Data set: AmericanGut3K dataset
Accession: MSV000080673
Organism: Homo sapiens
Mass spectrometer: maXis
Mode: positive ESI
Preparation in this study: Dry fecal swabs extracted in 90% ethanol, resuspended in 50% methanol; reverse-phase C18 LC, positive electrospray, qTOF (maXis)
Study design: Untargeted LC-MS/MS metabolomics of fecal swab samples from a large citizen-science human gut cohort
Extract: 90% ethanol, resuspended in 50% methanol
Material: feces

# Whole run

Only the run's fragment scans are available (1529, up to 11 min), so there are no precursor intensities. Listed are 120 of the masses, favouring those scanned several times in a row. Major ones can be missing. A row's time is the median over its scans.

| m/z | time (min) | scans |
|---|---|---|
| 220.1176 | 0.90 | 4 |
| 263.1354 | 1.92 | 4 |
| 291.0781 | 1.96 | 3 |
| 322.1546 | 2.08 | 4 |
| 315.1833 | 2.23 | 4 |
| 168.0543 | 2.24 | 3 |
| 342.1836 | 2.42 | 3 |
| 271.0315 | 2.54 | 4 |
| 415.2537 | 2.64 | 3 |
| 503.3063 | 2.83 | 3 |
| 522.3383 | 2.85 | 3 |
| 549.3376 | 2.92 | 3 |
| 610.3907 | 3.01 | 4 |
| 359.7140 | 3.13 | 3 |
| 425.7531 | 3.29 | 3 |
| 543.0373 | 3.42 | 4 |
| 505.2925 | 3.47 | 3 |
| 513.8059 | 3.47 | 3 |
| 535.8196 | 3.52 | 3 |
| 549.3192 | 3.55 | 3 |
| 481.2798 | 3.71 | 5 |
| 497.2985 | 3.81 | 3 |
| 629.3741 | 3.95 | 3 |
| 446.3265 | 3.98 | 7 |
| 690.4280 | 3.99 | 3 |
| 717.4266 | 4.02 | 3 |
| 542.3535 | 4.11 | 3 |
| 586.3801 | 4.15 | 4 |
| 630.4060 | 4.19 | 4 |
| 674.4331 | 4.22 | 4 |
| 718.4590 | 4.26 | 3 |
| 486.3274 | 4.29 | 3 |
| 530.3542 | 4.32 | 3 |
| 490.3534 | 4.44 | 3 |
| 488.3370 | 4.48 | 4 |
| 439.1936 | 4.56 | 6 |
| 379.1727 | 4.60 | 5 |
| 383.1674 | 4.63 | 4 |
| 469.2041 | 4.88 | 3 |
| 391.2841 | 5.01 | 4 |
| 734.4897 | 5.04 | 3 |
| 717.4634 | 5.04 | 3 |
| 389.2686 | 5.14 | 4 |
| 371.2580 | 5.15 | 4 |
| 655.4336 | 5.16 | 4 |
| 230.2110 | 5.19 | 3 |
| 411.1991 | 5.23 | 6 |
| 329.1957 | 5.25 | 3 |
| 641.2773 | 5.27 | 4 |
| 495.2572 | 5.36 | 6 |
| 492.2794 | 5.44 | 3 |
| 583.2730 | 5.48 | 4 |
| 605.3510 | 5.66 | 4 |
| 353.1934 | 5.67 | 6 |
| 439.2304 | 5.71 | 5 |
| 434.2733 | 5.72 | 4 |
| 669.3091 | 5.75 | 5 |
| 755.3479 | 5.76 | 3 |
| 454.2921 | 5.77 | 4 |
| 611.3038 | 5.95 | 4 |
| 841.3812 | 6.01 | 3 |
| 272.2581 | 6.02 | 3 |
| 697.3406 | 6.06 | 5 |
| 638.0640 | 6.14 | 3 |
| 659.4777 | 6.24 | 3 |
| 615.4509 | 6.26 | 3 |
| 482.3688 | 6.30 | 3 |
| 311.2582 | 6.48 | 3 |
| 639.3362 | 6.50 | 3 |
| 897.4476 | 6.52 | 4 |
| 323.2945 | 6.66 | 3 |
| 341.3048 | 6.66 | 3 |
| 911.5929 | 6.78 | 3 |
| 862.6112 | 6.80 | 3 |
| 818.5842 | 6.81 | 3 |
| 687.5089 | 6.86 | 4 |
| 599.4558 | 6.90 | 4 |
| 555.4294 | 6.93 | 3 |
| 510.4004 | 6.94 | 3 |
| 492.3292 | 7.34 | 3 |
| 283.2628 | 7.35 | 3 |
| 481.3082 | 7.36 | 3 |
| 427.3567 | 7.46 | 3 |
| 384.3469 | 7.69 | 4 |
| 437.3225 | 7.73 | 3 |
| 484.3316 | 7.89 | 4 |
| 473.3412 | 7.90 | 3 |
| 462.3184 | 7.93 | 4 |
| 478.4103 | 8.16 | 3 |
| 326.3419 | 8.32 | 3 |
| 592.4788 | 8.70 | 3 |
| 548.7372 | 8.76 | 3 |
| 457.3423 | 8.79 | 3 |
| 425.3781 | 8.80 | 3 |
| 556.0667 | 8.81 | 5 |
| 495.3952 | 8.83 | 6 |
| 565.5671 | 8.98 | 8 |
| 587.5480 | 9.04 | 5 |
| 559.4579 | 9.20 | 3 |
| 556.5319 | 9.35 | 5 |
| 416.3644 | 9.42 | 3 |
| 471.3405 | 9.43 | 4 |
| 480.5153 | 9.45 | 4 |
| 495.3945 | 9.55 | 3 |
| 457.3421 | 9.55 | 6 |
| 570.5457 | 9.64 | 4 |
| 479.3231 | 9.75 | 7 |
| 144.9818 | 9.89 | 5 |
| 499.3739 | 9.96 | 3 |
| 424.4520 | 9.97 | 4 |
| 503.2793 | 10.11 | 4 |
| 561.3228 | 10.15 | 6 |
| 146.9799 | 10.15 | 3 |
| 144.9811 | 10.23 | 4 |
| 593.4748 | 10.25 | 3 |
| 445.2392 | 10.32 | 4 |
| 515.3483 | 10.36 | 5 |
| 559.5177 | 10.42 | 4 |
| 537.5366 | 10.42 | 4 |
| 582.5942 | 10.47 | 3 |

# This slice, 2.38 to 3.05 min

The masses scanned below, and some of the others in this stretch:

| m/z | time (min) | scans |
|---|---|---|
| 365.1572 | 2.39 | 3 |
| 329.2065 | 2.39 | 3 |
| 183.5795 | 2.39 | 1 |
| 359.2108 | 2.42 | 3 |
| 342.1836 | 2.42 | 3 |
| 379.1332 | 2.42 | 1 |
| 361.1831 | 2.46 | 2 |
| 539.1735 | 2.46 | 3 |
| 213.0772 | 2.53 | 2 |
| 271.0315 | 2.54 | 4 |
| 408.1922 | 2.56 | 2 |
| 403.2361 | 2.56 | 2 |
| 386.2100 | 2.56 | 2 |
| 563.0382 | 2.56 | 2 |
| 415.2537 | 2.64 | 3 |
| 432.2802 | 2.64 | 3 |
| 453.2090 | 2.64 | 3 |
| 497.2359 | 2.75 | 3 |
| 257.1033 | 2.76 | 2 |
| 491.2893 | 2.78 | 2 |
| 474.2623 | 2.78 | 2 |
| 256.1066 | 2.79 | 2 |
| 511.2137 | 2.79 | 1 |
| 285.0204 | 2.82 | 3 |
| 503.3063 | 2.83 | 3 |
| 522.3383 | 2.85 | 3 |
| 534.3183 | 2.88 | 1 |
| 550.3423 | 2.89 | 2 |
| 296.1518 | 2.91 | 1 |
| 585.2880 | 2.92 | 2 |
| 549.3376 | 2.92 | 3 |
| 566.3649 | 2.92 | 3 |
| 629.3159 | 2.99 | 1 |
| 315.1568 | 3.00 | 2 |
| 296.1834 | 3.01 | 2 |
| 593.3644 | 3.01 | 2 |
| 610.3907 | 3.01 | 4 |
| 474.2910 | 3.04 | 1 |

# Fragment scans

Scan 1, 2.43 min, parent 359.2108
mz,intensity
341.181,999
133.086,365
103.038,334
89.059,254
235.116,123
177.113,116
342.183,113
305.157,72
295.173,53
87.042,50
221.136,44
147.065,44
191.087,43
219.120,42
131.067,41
Reads as magnesium adduct ion (MgC17H35O4S+).

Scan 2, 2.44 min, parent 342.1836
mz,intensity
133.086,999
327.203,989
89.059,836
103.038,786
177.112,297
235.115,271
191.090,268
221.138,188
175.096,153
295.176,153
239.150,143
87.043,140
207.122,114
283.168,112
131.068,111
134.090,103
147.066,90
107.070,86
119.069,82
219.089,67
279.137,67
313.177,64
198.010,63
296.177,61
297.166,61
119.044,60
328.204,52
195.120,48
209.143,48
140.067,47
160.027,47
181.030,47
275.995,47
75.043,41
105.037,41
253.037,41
Reads as magnesium adduct ion (MgC18H28N3S+).

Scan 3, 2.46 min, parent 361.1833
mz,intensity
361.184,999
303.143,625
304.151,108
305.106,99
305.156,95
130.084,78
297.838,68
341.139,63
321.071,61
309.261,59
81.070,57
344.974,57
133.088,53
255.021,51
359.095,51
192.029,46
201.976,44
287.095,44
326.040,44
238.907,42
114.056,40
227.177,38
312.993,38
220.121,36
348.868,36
[M+Na]+ of C16H26N4O4, probably Torbafylline, CCOCn1cnc2c1c(=O)n(CCCCC(C)(C)O)c(=O)n2C.
Chance of each structure for C16H26N4O4 [M+Na]+:
  Torbafylline, CCOCn1cnc2c1c(=O)n(CCCCC(C)(C)O)c(=O)n2C 0.83
  none of these 0.17
Annotated peaks:
  81.070 C6H9+
  192.029 C9H6NO4+
  304.151 C15H23NNaO4+ (CH3N3 lost)
  361.184 C16H26N4NaO4+ (precursor)

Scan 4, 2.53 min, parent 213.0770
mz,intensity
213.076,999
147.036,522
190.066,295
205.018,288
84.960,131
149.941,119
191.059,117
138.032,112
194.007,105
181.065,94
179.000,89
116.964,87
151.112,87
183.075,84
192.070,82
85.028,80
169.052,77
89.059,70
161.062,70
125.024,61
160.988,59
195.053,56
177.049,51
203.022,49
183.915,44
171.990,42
By mass alone: 125.024 C6H5O3+, 89.059 C4H9O2+, 85.028 C4H5O2+. No confident formula. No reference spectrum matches.

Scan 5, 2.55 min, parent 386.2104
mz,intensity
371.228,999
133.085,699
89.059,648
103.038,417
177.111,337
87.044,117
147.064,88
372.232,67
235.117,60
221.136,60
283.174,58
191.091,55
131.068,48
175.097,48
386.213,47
Reads as magnesium adduct ion (MgC13H34N2O9+). A better scan would help confirm this.

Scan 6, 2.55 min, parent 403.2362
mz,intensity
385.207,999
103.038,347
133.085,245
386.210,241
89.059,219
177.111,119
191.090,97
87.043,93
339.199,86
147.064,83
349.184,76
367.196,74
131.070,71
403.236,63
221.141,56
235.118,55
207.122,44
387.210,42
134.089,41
Reads as magnesium adduct ion (MgC14H36N4O6Na+).

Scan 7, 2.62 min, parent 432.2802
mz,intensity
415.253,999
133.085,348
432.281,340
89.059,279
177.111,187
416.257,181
[M+NH4]+ of C18H38O10, probably Nonaethylene glycol, OCCOCCOCCOCCOCCOCCOCCOCCOCCO. Class: Organooxygen compounds.
Chance of each structure for C18H38O10 [M+NH4]+:
  Nonaethylene glycol, OCCOCCOCCOCCOCCOCCOCCOCCOCCO 0.87
  none of these 0.13
Annotated peaks:
  89.059 C4H9O2+ (*CCOCCO)
  133.085 C6H13O3+ (*CCOCCOCCO)
  177.111 C8H17O4+ (*CCOCCOCCOCCO)
  415.253 C18H39O10+ (NH3 lost)
  432.281 C18H42NO10+ (precursor)

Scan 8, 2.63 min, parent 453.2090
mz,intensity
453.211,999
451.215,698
Elutes with scan 7, and the two masses fit one molecule, C18H38O10, as [M+NH4]+ there and [M+K]+ here. That would make the ion C18H38KO10+.

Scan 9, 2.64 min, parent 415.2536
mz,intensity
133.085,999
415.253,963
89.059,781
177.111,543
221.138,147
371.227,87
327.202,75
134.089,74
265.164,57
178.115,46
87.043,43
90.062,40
Comes out with scan 7, and the two masses fit one molecule, C18H38O10, as [M+NH4]+ there and [M+H]+ here. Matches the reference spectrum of Nonaethylene glycol. Formula C18H38O10, ion [M+H]+, structure OCCOCCOCCOCCOCCOCCOCCOCCOCCO. Belongs to Organooxygen compounds.
Annotated peaks:
  87.043 C4H7O2+
  89.059 C4H9O2+ (*CCOCCO)
  133.085 C6H13O3+ (*CCOCCOCCO)
  177.111 C8H17O4+ (*CCOCCOCCOCCO)
  221.138 C10H21O5+ (*CCOCCOCCOCCOCCO)
  265.164 C12H25O6+ (*CCOCCOCCOCCOCCOCCO)
  327.202 C14H31O8+ (*OCCOCCOCCOCCOCCOCCOCCO)
  371.227 C16H35O9+ (C2H4O lost)
  415.253 C18H39O10+ (precursor)

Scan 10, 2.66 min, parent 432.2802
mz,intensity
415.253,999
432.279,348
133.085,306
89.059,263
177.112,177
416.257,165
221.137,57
[M+NH4]+ of C18H38O10, probably Nonaethylene glycol, OCCOCCOCCOCCOCCOCCOCCOCCOCCO. Class: Organooxygen compounds.
Chance of each structure for C18H38O10 [M+NH4]+:
  Nonaethylene glycol, OCCOCCOCCOCCOCCOCCOCCOCCOCCO 0.87
  none of these 0.13
Annotated peaks:
  89.059 C4H9O2+ (*CCOCCO)
  133.085 C6H13O3+ (*CCOCCOCCO)
  177.112 C8H17O4+ (*CCOCCOCCOCCO)
  221.137 C10H21O5+ (*CCOCCOCCOCCOCCO)
  415.253 C18H39O10+ (NH3 lost)
  432.279 C18H42NO10+ (precursor)

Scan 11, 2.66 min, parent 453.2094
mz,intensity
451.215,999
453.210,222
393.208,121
Elutes with scan 7, and the two masses fit one molecule, C18H38O10, as [M+NH4]+ there and [M+K]+ here. So this ion is probably C18H38KO10+.

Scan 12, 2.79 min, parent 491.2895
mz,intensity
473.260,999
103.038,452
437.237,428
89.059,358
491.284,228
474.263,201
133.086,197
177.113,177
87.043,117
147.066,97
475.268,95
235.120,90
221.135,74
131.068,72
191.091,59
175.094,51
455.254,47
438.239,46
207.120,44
Ion formula probably C28H44O5P+. The call may need more than this one scan.

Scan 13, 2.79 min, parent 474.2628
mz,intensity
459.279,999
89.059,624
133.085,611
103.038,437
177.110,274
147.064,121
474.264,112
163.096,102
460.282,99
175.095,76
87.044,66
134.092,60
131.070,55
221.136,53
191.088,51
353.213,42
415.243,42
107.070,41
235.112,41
By mass alone: 103.038 C4H7O3+, 89.059 C4H9O2+, 87.044 C4H7O2+. No confident formula. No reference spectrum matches.

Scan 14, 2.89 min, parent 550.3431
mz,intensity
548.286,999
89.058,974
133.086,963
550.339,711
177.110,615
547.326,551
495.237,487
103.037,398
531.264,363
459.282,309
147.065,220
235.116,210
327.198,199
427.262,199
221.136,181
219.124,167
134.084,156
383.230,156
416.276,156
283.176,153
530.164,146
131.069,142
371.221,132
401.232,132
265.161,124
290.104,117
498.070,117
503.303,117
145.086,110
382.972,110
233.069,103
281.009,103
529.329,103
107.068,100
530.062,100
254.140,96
Ion formula probably C23H52NO13+. A better scan would help confirm this.

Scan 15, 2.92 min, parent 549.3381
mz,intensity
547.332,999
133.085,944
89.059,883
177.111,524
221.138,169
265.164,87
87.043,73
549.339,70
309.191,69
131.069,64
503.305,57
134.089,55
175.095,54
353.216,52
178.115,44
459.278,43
By mass alone: 89.059 C4H9O2+, 87.043 C4H7O2+. No confident formula. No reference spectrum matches.

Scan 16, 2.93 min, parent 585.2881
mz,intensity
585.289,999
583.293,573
Ion formula probably C24H50KO13+. A better scan would help confirm this.

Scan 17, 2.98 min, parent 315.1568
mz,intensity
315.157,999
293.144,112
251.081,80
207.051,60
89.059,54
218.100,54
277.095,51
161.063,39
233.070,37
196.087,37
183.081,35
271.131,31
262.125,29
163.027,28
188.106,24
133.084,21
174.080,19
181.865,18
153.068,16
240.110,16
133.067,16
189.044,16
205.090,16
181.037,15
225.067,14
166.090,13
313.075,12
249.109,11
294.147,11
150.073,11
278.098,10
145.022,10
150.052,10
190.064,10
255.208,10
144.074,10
Ion formula probably C19H23O4+. A better scan would help confirm this.

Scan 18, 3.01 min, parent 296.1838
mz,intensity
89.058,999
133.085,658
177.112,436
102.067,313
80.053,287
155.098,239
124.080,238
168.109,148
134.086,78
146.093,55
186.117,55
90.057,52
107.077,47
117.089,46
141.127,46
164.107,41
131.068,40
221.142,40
Ion formula probably C16H26NO4+. A better scan would help confirm this.
Annotated peaks:
  141.127 C9H17O+ (C7H9NO3 lost)
  164.107 C10H14NO+ (C6H12O3 lost)

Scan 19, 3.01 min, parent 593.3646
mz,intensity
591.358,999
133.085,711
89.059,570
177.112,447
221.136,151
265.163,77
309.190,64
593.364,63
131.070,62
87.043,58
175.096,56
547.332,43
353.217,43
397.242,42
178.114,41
By mass alone: 89.059 C4H9O2+, 87.043 C4H7O2+. No confident formula. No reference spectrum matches.

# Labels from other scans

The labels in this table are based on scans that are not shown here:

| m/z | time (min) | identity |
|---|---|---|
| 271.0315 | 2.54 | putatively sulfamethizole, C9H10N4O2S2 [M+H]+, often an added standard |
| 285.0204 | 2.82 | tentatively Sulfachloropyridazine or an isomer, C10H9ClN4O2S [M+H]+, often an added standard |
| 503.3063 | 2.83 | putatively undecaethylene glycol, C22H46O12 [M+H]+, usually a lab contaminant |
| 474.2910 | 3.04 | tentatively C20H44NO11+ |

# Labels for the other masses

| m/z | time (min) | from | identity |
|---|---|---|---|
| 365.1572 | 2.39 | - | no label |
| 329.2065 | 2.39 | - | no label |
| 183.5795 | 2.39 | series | probably a PEG-type polymer or detergent, in a series 44.026 Da apart in neutral mass |
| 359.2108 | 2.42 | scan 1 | probably a magnesium adduct ion, in a PEG-type series, so probably a contaminant |
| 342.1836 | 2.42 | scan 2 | probably a magnesium adduct ion, in a PEG-type series, so probably a contaminant |
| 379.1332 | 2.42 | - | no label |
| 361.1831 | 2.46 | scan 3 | likely Torbafylline, C16H26N4O4 [M+Na]+ |
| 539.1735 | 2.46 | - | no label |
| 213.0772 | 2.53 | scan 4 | no label |
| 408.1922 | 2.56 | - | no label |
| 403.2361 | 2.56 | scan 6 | probably a magnesium adduct ion, in a PEG-type series, so probably a contaminant |
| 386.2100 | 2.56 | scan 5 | probably a magnesium adduct ion, in a PEG-type series, so probably a contaminant |
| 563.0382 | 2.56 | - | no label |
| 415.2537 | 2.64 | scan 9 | putatively Nonaethylene glycol, C18H38O10 [M+H]+, usually a lab contaminant |
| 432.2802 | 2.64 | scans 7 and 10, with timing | probably [M+NH4]+ of the molecule that gives 415.2537 (putatively Nonaethylene glycol), usually a lab contaminant |
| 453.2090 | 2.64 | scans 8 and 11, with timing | probably [M+K]+ of the molecule that gives 415.2537 (putatively Nonaethylene glycol), usually a lab contaminant |
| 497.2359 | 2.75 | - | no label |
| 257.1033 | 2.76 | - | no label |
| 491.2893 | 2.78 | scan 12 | tentatively C28H44O5P+, in a PEG-type series, so probably a contaminant |
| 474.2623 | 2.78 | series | probably a PEG-type polymer or detergent, in a series 44.026 Da apart in neutral mass |
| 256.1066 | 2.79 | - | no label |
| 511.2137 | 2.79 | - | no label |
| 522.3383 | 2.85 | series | probably a PEG-type polymer or detergent, in a series 44.026 Da apart in neutral mass |
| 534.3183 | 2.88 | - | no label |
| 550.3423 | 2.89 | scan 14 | tentatively C23H52NO13+ |
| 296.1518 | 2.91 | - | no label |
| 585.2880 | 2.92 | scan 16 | tentatively C24H50KO13+ |
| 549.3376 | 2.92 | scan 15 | no label |
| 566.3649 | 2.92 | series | probably a PEG-type polymer or detergent, in a series 44.026 Da apart in neutral mass |
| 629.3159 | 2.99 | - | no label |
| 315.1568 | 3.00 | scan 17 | tentatively C19H23O4+ |
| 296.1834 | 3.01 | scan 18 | tentatively C16H26NO4+ |
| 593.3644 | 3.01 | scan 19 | no label |
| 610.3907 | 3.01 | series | probably a PEG-type polymer or detergent, in a series 44.026 Da apart in neutral mass |

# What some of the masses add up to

- At 2.64 min, 3 masses probably come from one molecule, putatively Nonaethylene glycol (C18H38O10), usually a lab contaminant: 415.2537 [M+H]+, 432.2802 [M+NH4]+ and 453.2090 [M+K]+.